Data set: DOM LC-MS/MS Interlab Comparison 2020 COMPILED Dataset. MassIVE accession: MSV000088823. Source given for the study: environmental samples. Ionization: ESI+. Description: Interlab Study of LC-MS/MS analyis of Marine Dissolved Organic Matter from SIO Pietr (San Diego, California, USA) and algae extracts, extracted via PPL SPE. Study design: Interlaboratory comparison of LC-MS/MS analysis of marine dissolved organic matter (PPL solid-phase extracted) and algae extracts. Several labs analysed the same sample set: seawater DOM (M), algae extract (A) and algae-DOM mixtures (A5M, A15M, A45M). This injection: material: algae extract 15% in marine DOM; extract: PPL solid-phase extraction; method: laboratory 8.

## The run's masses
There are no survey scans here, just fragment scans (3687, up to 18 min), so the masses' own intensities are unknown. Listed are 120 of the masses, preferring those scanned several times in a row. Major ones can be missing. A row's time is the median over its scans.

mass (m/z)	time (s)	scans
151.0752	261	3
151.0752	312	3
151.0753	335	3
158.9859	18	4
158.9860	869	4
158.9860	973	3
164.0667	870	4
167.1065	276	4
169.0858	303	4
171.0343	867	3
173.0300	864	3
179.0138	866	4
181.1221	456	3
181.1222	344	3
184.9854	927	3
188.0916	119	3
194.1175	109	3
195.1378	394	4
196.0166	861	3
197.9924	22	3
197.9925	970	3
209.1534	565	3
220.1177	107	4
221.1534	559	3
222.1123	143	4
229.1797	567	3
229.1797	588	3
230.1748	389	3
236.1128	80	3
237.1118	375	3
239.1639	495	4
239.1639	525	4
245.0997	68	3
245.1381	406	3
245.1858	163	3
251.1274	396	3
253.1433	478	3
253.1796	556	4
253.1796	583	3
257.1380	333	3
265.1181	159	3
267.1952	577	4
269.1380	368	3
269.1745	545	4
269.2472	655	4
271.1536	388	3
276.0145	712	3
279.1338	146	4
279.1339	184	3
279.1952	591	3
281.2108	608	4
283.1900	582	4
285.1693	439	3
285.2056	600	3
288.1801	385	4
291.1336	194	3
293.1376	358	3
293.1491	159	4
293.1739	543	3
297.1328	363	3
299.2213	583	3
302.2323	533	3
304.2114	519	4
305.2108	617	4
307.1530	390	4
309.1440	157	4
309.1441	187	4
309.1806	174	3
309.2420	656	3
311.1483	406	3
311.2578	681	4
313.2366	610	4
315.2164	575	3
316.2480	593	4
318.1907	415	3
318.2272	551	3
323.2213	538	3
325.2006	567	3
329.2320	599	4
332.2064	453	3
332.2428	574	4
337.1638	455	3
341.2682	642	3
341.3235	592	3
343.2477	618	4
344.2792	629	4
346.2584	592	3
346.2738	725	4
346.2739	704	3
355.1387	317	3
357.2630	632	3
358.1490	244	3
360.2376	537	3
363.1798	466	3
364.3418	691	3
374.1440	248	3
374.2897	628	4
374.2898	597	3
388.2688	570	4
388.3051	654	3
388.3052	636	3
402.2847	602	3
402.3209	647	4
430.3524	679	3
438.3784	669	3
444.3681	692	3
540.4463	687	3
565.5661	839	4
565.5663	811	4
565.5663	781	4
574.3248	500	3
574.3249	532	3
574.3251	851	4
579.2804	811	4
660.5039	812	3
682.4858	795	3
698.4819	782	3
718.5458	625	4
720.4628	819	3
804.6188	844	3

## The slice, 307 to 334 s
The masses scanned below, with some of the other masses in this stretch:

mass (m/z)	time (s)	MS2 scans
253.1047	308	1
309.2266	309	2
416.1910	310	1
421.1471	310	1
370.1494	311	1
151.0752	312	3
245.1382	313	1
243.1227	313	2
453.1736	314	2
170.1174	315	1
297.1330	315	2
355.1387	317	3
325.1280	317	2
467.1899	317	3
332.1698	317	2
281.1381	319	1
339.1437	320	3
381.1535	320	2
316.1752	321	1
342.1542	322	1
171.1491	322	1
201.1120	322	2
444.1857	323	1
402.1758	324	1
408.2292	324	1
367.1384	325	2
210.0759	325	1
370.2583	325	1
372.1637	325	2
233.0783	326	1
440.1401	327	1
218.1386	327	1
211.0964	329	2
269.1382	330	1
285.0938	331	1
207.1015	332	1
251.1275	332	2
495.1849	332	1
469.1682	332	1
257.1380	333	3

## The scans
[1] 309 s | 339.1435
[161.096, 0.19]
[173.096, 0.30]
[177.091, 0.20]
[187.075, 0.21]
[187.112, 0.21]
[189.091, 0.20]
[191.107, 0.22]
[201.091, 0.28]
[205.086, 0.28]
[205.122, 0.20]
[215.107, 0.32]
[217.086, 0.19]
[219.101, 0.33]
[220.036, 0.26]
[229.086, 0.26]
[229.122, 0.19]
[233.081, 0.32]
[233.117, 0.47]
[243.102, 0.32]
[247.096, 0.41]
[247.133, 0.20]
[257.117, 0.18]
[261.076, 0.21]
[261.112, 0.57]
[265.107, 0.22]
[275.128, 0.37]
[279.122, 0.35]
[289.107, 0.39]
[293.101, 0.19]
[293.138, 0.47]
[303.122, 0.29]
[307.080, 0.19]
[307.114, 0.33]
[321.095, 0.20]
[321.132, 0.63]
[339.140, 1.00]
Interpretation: Precursor loses 2 H2O to 303.122, C2H4O2 to 279.122, CH2O2 + H2O to 275.128, C6H10O5 to 177.091. No confident formula. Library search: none.

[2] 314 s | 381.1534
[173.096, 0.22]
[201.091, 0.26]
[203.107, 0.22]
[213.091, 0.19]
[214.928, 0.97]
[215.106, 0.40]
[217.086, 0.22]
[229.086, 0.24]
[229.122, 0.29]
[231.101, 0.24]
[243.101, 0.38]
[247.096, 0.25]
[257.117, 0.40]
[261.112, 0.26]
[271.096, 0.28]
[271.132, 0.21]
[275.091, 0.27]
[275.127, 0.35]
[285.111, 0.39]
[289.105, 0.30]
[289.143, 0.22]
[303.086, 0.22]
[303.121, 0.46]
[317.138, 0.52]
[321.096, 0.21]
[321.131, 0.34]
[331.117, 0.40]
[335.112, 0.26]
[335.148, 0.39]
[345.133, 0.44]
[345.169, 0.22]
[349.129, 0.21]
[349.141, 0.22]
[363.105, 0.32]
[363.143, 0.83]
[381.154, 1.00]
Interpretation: C19H25O8+; most likely C19H24O8 as [M+H]+. No structure assigned. (p = 0.85).
Peak assignments:
- 381.154: C19H25O8+ (precursor)
- 349.129: C18H21O7+ (loss of CH4O)
- 345.133: C19H21O6+ (loss of 2 H2O)
- 317.138: C18H21O5+ (loss of CH2O2 + H2O)
- 303.086: C16H15O6+
- 289.143: C17H21O4+ (loss of C2H4O4)
- 275.091: C15H15O5+ (loss of C4H10O3)
- 271.132: C17H19O3+ (loss of C2H6O5)
- 271.096: C16H15O4+
- 261.112: C15H17O4+ (loss of C4H8O4)
- 257.117: C16H17O3+ (loss of C3H8O5)
- 247.096: C14H15O4+ (loss of C5H10O4)
- 243.101: C15H15O3+ (loss of C4H10O5)
- 231.101: C14H15O3+ (loss of C5H10O5)
- 229.122: C15H17O2+ (loss of C4H8O6)
- 229.086: C14H13O3+ (loss of C5H12O5)
- 217.086: C13H13O3+ (loss of C6H12O5)
- 215.106: C14H15O2+ (loss of C5H10O6)
- 213.091: C14H13O2+ (loss of C5H12O6)
- 203.107: C13H15O2+ (loss of C6H10O6)
- 201.091: C13H13O2+ (loss of C6H12O6)
- 173.096: C12H13O+

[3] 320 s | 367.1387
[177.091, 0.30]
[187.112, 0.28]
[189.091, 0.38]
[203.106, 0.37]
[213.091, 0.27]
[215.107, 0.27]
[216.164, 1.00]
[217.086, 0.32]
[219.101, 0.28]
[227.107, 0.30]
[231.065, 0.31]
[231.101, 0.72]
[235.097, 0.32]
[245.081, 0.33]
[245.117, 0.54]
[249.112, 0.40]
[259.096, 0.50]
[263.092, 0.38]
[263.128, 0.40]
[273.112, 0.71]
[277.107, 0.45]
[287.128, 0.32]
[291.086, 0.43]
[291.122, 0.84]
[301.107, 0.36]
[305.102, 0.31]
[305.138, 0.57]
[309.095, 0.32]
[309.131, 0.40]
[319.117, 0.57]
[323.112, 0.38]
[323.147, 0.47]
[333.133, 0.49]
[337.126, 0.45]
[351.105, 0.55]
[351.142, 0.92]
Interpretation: Ion formula probably C18H23O8+. (p = 0.72).
Peak assignments:
- 305.138: C17H21O5+ (loss of CH2O3)
- 305.102: C16H17O6+ (loss of C2H6O2)
- 301.107: C17H17O5+
- 291.122: C16H19O5+ (loss of C2H4O3)
- 291.086: C15H15O6+ (loss of C3H8O2)
- 287.128: C17H19O4+ (loss of CH4O4)
- 277.107: C15H17O5+ (loss of C3H6O3)
- 273.112: C16H17O4+ (loss of C2H6O4)
- 263.128: C15H19O4+ (loss of C3H4O4)
- 263.092: C14H15O5+ (loss of C4H8O3)
- 259.096: C15H15O4+ (loss of C3H8O4)
- 249.112: C14H17O4+ (loss of C4H6O4)
- 245.117: C15H17O3+ (loss of C3H6O5)
- 245.081: C14H13O4+ (loss of C4H10O4)
- 235.097: C13H15O4+ (loss of C5H8O4)
- 231.101: C14H15O3+ (loss of C4H8O5)
- 231.065: C13H11O4+ (loss of C5H12O4)
- 227.107: C15H15O2+ (loss of C3H8O6)
- 219.101: C13H15O3+ (loss of C5H8O5)
- 217.086: C13H13O3+ (loss of C5H10O5)
- 215.107: C14H15O2+ (loss of C4H8O6)
- 213.091: C14H13O2+ (loss of C4H10O6)
- 203.106: C13H15O2+ (loss of C5H8O6)
- 189.091: C12H13O2+ (loss of C6H10O6)
- 187.112: C13H15O+ (loss of C5H8O7)
- 177.091: C11H13O2+ (loss of C7H10O6)

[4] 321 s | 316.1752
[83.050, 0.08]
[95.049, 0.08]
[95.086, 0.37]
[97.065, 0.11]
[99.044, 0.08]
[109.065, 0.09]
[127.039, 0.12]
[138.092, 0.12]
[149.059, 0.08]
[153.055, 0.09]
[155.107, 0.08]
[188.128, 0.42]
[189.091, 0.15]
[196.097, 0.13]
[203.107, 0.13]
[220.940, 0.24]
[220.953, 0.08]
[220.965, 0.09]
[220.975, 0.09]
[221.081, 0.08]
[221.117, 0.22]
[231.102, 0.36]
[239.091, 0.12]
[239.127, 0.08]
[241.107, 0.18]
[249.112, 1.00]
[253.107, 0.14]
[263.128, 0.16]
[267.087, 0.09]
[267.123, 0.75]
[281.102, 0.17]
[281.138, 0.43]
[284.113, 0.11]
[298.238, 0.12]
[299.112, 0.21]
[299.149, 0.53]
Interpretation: The ion is C15H26NO6+. (p = 1.00).
Peak assignments:
- 299.149: C15H23O6+ (loss of NH3)
- 281.138: C15H21O5+ (loss of H2O + NH3)
- 267.123: C14H19O5+
- 263.128: C15H19O4+ (loss of 2 H2O + NH3)
- 253.107: C13H17O5+
- 249.112: C14H17O4+
- 241.107: C12H17O5+ (loss of C3H9NO)
- 239.127: C13H19O4+ (loss of C2H7NO2)
- 239.091: C12H15O5+
- 231.102: C14H15O3+
- 221.117: C13H17O3+
- 221.081: C12H13O4+
- 203.107: C13H15O2+
- 196.097: C10H14NO3+ (loss of C5H12O3)
- 189.091: C12H13O2+
- 188.128: C9H18NO3+ (loss of C6H8O3)
- 155.107: C9H15O2+ (loss of C6H11NO4)
- 153.055: C8H9O3+ (loss of C7H17NO3)
- 149.059: C9H9O2+
- 127.039: C6H7O3+ (loss of C9H19NO3)
- 109.065: C7H9O+
- 99.044: C5H7O2+
- 97.065: C6H9O+
- 95.086: C7H11+
- 95.049: C6H7O+
- 83.050: C5H7O+

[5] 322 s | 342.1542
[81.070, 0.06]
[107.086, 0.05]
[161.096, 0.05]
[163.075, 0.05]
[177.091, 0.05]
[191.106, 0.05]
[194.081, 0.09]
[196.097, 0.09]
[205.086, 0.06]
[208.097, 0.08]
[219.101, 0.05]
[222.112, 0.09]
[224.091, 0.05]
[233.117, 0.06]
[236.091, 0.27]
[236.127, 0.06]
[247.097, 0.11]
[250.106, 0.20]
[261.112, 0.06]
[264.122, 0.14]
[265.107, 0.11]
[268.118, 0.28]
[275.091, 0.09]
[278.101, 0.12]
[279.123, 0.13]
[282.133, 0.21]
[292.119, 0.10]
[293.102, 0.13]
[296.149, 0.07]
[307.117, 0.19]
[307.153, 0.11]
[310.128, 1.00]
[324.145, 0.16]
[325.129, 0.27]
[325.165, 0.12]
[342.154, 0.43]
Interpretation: The ion is C16H24NO7+. (p = 1.00).
Peak assignments:
- 342.154: C16H24NO7+ (precursor)
- 325.129: C16H21O7+ (loss of NH3)
- 324.145: C16H22NO6+ (loss of H2O)
- 310.128: C15H20NO6+ (loss of CH4O)
- 307.117: C16H19O6+ (loss of H2O + NH3)
- 296.149: C15H22NO5+ (loss of CH2O2)
- 293.102: C15H17O6+
- 292.119: C15H18NO5+
- 279.123: C15H19O5+ (loss of CH5NO2)
- 275.091: C15H15O5+
- 268.118: C13H18NO5+ (loss of C3H6O2)
- 265.107: C14H17O5+ (loss of C2H7NO2)
- 261.112: C15H17O4+
- 247.097: C14H15O4+
- 233.117: C14H17O3+ (loss of C2H7NO4)
- 222.112: C12H16NO3+ (loss of C4H8O4)
- 219.101: C13H15O3+ (loss of C3H9NO4)
- 208.097: C11H14NO3+ (loss of C5H10O4)
- 205.086: C12H13O3+ (loss of C4H11NO4)
- 196.097: C10H14NO3+ (loss of C6H10O4)
- 194.081: C10H12NO3+ (loss of C6H12O4)
- 191.106: C12H15O2+ (loss of C4H9NO5)
- 177.091: C11H13O2+ (loss of C5H11NO5)
- 163.075: C10H11O2+ (loss of C6H13NO5)
- 161.096: C11H13O+ (loss of C5H11NO6)
- 107.086: C8H11+
- 81.070: C6H9+

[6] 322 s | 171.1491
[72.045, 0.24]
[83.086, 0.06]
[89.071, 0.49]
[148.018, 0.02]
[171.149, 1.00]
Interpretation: C9H19N2O+; most likely C9H18N2O as [M+H]+. No structure assigned. (p = 0.93).
Peak assignments:
- 171.149: C9H19N2O+ (precursor)
- 89.071: C3H9N2O+ (loss of C6H10)
- 83.086: C6H11+ (loss of C3H8N2O)
- 72.045: C3H6NO+ (loss of C6H13N)
Ranked candidates for C9H18N2O [M+H]+:
- 25% 3-Cyclohexyl-1,1-dimethylurea, CN(C)C(=O)NC1CCCCC1
- 75% something else

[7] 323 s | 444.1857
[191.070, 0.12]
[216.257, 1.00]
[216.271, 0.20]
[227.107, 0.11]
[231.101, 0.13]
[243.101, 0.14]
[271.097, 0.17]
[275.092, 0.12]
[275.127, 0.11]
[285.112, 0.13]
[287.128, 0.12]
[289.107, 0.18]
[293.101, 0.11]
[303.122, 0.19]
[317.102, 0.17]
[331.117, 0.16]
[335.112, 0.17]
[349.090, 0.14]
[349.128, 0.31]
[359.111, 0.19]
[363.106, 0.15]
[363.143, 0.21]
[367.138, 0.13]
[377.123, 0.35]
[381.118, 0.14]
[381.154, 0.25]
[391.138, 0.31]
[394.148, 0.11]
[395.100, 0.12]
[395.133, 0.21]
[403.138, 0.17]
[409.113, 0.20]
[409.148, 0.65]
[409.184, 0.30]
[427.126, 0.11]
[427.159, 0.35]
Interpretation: C20H30NO10+; most likely C20H26O10 as [M+NH4]+. No structure assigned.

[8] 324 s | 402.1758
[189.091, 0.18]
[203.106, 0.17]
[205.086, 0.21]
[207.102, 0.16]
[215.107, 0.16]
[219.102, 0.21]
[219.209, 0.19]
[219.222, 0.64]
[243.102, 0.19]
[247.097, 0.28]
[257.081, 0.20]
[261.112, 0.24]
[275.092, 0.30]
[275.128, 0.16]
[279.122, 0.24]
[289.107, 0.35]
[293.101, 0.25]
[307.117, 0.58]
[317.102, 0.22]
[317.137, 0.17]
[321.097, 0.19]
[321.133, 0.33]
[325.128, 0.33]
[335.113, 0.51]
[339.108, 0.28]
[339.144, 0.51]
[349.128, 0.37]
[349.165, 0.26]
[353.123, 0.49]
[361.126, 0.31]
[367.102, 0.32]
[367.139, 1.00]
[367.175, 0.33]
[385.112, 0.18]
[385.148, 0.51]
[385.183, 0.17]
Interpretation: C18H28NO9+; most likely C18H24O9 as [M+NH4]+. No structure assigned. (p = 0.95).
Peak assignments:
- 367.139: C18H23O8+ (loss of H2O + NH3)
- 353.123: C17H21O8+
- 339.144: C17H23O7+ (loss of CH5NO2)
- 339.108: C16H19O8+
- 335.113: C17H19O7+
- 325.128: C16H21O7+ (loss of C2H7NO2)
- 321.133: C17H21O6+
- 321.097: C16H17O7+
- 317.102: C17H17O6+
- 289.107: C16H17O5+
- 279.122: C15H19O5+ (loss of C3H9NO4)
- 275.128: C16H19O4+
- 275.092: C15H15O5+
- 261.112: C15H17O4+
- 257.081: C15H13O4+
- 243.102: C15H15O3+
- 219.102: C13H15O3+ (loss of C5H13NO6)
- 215.107: C14H15O2+
- 207.102: C12H15O3+ (loss of C6H13NO6)
- 205.086: C12H13O3+ (loss of C6H15NO6)
- 203.106: C13H15O2+ (loss of C5H13NO7)
- 189.091: C12H13O2+

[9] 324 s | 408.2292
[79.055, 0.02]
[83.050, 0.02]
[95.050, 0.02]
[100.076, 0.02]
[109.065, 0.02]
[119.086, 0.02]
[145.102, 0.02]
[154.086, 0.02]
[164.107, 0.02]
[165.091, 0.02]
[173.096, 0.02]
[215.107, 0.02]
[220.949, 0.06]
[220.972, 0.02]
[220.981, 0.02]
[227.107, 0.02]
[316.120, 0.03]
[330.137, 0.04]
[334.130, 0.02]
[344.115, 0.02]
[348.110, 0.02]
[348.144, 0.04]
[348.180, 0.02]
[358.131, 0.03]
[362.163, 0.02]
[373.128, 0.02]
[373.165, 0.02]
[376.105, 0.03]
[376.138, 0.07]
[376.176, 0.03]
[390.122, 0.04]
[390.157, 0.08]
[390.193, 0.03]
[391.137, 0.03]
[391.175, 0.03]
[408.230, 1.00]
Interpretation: By mass alone: 165.091 C10H13O2+, 164.107 C10H14NO+, 154.086 C8H12NO2+, 145.102 C11H13+, 119.086 C9H11+, 109.065 C7H9O+, 100.076 C5H10NO+, 95.050 C6H7O+. No confident formula. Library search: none.

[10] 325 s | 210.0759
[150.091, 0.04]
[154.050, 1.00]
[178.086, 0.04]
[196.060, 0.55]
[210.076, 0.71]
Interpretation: C10H12NO4+; most likely C10H11NO4 as [M+H]+. No structure assigned. (p = 0.78).
Peak assignments:
- 210.076: C10H12NO4+ (precursor)
- 196.060: C9H10NO4+ (loss of CH2)
- 154.050: C7H8NO3+ (loss of C3H4O)

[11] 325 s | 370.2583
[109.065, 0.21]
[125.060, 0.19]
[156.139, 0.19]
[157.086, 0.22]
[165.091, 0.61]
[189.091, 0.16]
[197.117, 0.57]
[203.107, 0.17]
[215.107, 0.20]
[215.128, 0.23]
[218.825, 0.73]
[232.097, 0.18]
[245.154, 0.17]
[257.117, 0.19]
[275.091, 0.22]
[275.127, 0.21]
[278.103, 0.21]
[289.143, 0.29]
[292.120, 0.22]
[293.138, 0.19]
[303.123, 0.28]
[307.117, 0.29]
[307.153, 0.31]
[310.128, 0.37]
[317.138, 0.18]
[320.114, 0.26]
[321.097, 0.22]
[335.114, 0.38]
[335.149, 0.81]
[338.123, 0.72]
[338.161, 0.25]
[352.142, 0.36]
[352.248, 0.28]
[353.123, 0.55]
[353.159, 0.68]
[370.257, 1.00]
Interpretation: Ion formula probably C20H36NO5+. The call may need more than this one scan. Much of the strong signal is not assigned to this ion.

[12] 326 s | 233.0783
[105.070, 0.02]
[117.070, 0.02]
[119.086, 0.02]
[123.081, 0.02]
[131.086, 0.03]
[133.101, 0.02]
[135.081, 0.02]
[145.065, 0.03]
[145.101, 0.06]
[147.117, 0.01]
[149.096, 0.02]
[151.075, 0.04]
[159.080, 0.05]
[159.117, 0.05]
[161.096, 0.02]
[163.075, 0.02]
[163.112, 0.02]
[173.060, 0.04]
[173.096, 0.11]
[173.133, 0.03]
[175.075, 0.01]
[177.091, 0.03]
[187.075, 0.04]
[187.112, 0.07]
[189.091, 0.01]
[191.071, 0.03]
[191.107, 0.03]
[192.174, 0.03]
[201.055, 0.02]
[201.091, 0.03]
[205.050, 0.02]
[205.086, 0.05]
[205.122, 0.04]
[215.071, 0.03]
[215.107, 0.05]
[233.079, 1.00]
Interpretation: Ion formula probably C11H14NaO4+. This scan alone may not settle the call.

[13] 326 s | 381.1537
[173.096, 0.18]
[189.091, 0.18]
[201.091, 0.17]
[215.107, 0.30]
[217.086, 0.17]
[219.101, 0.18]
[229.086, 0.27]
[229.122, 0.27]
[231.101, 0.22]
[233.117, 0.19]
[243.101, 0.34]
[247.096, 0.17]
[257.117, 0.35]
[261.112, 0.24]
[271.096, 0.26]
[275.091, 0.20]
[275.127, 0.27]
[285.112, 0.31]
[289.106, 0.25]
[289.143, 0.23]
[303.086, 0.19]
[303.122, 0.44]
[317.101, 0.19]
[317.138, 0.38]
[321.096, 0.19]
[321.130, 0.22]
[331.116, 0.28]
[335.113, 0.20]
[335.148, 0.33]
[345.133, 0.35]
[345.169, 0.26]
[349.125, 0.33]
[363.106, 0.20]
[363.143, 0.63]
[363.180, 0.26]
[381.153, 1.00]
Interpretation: C19H25O8+; most likely C19H24O8 as [M+H]+. No structure assigned. (p = 0.89).
Peak assignments:
- 381.153: C19H25O8+ (precursor)
- 345.133: C19H21O6+ (loss of 2 H2O)
- 335.113: C17H19O7+ (loss of C2H6O)
- 317.138: C18H21O5+ (loss of CH2O2 + H2O)
- 303.122: C17H19O5+ (loss of C2H6O3)
- 303.086: C16H15O6+
- 285.112: C17H17O4+
- 275.127: C16H19O4+ (loss of C3H6O4)
- 275.091: C15H15O5+ (loss of C4H10O3)
- 271.096: C16H15O4+
- 261.112: C15H17O4+ (loss of C4H8O4)
- 257.117: C16H17O3+ (loss of C3H8O5)
- 247.096: C14H15O4+ (loss of C5H10O4)
- 243.101: C15H15O3+ (loss of C4H10O5)
- 233.117: C14H17O3+ (loss of C5H8O5)
- 231.101: C14H15O3+ (loss of C5H10O5)
- 229.122: C15H17O2+ (loss of C4H8O6)
- 229.086: C14H13O3+ (loss of C5H12O5)
- 219.101: C13H15O3+ (loss of C6H10O5)
- 217.086: C13H13O3+ (loss of C6H12O5)
- 215.107: C14H15O2+ (loss of C5H10O6)
- 201.091: C13H13O2+ (loss of C6H12O6)
- 189.091: C12H13O2+ (loss of C7H12O6)
- 173.096: C12H13O+

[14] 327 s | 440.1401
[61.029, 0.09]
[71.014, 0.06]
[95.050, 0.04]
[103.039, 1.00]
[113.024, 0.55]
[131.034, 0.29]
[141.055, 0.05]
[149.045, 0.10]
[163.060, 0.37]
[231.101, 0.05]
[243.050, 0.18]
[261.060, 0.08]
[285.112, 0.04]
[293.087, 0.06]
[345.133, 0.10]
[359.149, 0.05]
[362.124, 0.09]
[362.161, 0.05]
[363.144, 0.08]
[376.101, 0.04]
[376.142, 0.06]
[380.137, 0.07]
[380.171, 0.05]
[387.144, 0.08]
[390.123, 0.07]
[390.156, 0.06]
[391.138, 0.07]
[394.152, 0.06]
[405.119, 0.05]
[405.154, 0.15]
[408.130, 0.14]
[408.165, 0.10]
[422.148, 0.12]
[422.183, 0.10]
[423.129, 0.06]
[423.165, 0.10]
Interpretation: C16H26NO13+; most likely C16H22O13 as [M+NH4]+. No structure assigned. (p = 0.86).
Peak assignments:
- 293.087: C11H17O9+ (loss of C5H9NO4)
- 261.060: C10H13O8+ (loss of C6H13NO5)
- 243.050: C10H11O7+ (loss of C6H15NO6)
- 231.101: C14H15O3+
- 163.060: C6H11O5+
- 149.045: C5H9O5+
- 141.055: C7H9O3+
- 131.034: C5H7O4+
- 113.024: C5H5O3+
- 103.039: C4H7O3+
- 95.050: C6H7O+
- 71.014: C3H3O2+
- 61.029: C2H5O2+

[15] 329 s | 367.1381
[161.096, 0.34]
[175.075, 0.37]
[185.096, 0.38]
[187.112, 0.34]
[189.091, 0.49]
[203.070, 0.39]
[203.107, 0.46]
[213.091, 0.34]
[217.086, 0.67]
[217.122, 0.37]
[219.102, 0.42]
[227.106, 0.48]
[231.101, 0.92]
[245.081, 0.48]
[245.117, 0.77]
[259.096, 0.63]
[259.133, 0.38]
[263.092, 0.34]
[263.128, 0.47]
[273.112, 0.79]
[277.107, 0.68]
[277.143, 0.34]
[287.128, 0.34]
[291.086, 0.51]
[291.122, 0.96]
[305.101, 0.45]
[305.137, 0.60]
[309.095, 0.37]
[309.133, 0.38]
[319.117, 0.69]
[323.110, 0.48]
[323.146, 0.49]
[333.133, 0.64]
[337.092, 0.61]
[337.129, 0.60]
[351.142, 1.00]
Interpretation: Ion formula probably C18H23O8+. (p = 0.72).
Peak assignments:
- 337.129: C17H21O7+ (loss of CH2O)
- 337.092: C16H17O8+ (loss of C2H6)
- 309.133: C16H21O6+ (loss of C2H2O2)
- 291.086: C15H15O6+ (loss of C3H8O2)
- 287.128: C17H19O4+ (loss of CH4O4)
- 277.143: C16H21O4+ (loss of C2H2O4)
- 277.107: C15H17O5+ (loss of C3H6O3)
- 273.112: C16H17O4+ (loss of C2H6O4)
- 263.128: C15H19O4+ (loss of C3H4O4)
- 263.092: C14H15O5+ (loss of C4H8O3)
- 259.133: C16H19O3+ (loss of C2H4O5)
- 259.096: C15H15O4+ (loss of C3H8O4)
- 245.117: C15H17O3+ (loss of C3H6O5)
- 245.081: C14H13O4+ (loss of C4H10O4)
- 231.101: C14H15O3+ (loss of C4H8O5)
- 227.106: C15H15O2+ (loss of C3H8O6)
- 219.102: C13H15O3+ (loss of C5H8O5)
- 217.086: C13H13O3+ (loss of C5H10O5)
- 213.091: C14H13O2+ (loss of C4H10O6)
- 203.107: C13H15O2+ (loss of C5H8O6)
- 203.070: C12H11O3+ (loss of C6H12O5)
- 189.091: C12H13O2+ (loss of C6H10O6)
- 187.112: C13H15O+ (loss of C5H8O7)
- 185.096: C13H13O+ (loss of C5H10O7)
- 175.075: C11H11O2+ (loss of C7H12O6)
- 161.096: C11H13O+

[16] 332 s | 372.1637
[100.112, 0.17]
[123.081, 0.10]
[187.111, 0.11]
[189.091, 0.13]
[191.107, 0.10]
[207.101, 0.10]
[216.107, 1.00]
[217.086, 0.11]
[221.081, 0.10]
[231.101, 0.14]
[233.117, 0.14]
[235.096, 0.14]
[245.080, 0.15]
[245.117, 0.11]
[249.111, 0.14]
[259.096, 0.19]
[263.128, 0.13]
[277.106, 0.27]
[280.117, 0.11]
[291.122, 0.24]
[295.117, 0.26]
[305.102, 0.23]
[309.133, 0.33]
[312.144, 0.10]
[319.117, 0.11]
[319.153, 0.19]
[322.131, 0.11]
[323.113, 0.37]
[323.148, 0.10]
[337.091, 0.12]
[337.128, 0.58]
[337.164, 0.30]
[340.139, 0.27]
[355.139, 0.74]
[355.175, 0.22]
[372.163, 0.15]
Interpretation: The ion is C17H26NO8+. (p = 1.00).
Peak assignments:
- 372.163: C17H26NO8+ (precursor)
- 355.139: C17H23O8+ (loss of NH3)
- 340.139: C16H22NO7+ (loss of CH4O)
- 337.128: C17H21O7+ (loss of H2O + NH3)
- 323.113: C16H19O7+
- 312.144: C15H22NO6+ (loss of C2H4O2)
- 309.133: C16H21O6+ (loss of CH5NO2)
- 305.102: C16H17O6+
- 263.128: C15H19O4+ (loss of C2H7NO4)
- 245.117: C15H17O3+
- 245.080: C14H13O4+
- 235.096: C13H15O4+ (loss of C4H11NO4)
- 233.117: C14H17O3+ (loss of C3H9NO5)
- 231.101: C14H15O3+
- 221.081: C12H13O4+ (loss of C5H13NO4)
- 207.101: C12H15O3+ (loss of C5H11NO5)
- 191.107: C12H15O2+ (loss of C5H11NO6)
- 189.091: C12H13O2+ (loss of C5H13NO6)
- 187.111: C13H15O+ (loss of C4H11NO7)
- 123.081: C8H11O+

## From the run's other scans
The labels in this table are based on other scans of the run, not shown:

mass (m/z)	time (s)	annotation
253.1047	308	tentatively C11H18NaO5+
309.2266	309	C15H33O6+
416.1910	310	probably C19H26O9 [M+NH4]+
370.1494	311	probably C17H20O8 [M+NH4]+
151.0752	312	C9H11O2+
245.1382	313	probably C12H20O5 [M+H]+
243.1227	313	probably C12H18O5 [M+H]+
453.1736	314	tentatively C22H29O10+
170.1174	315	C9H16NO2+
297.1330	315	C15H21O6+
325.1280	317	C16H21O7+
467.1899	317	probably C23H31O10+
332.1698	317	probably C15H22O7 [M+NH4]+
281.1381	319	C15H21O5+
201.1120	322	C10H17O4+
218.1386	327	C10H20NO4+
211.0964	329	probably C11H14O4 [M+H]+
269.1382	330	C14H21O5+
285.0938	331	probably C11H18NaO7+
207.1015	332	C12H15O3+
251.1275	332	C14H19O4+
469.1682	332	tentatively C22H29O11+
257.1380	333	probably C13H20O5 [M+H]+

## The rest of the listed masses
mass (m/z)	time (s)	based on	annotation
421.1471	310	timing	probably [M+Na]+ of the molecule that gives 416.1910 (C19H26O9)
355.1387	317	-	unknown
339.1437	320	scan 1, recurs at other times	unknown (perhaps background, or a peak's tail)
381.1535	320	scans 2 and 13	probably C19H24O8 [M+H]+
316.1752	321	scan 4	C15H26NO6+
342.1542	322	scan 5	C16H24NO7+
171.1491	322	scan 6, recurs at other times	probably C9H18N2O [M+H]+ (perhaps background, or a peak's tail)
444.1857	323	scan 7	probably C20H26O10 [M+NH4]+
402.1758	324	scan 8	probably C18H24O9 [M+NH4]+
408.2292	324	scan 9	unknown
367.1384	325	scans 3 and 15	tentatively C18H23O8+
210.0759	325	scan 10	probably C10H11NO4 [M+H]+
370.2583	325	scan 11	tentatively C20H36NO5+ (the spectrum may be mixed)
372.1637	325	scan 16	C17H26NO8+
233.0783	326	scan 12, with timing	probably [M+Na]+ of the molecule that gives 211.0964 (C11H14O4)
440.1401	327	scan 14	probably C16H22O13 [M+NH4]+
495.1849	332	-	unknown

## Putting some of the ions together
- At 310 s, 2 masses probably come from one molecule, C19H26O9: 416.1910 [M+NH4]+ and 421.1471 [M+Na]+.
- At 329 s, 2 masses probably come from one molecule, C11H14O4: 211.0964 [M+H]+ and 233.0783 [M+Na]+.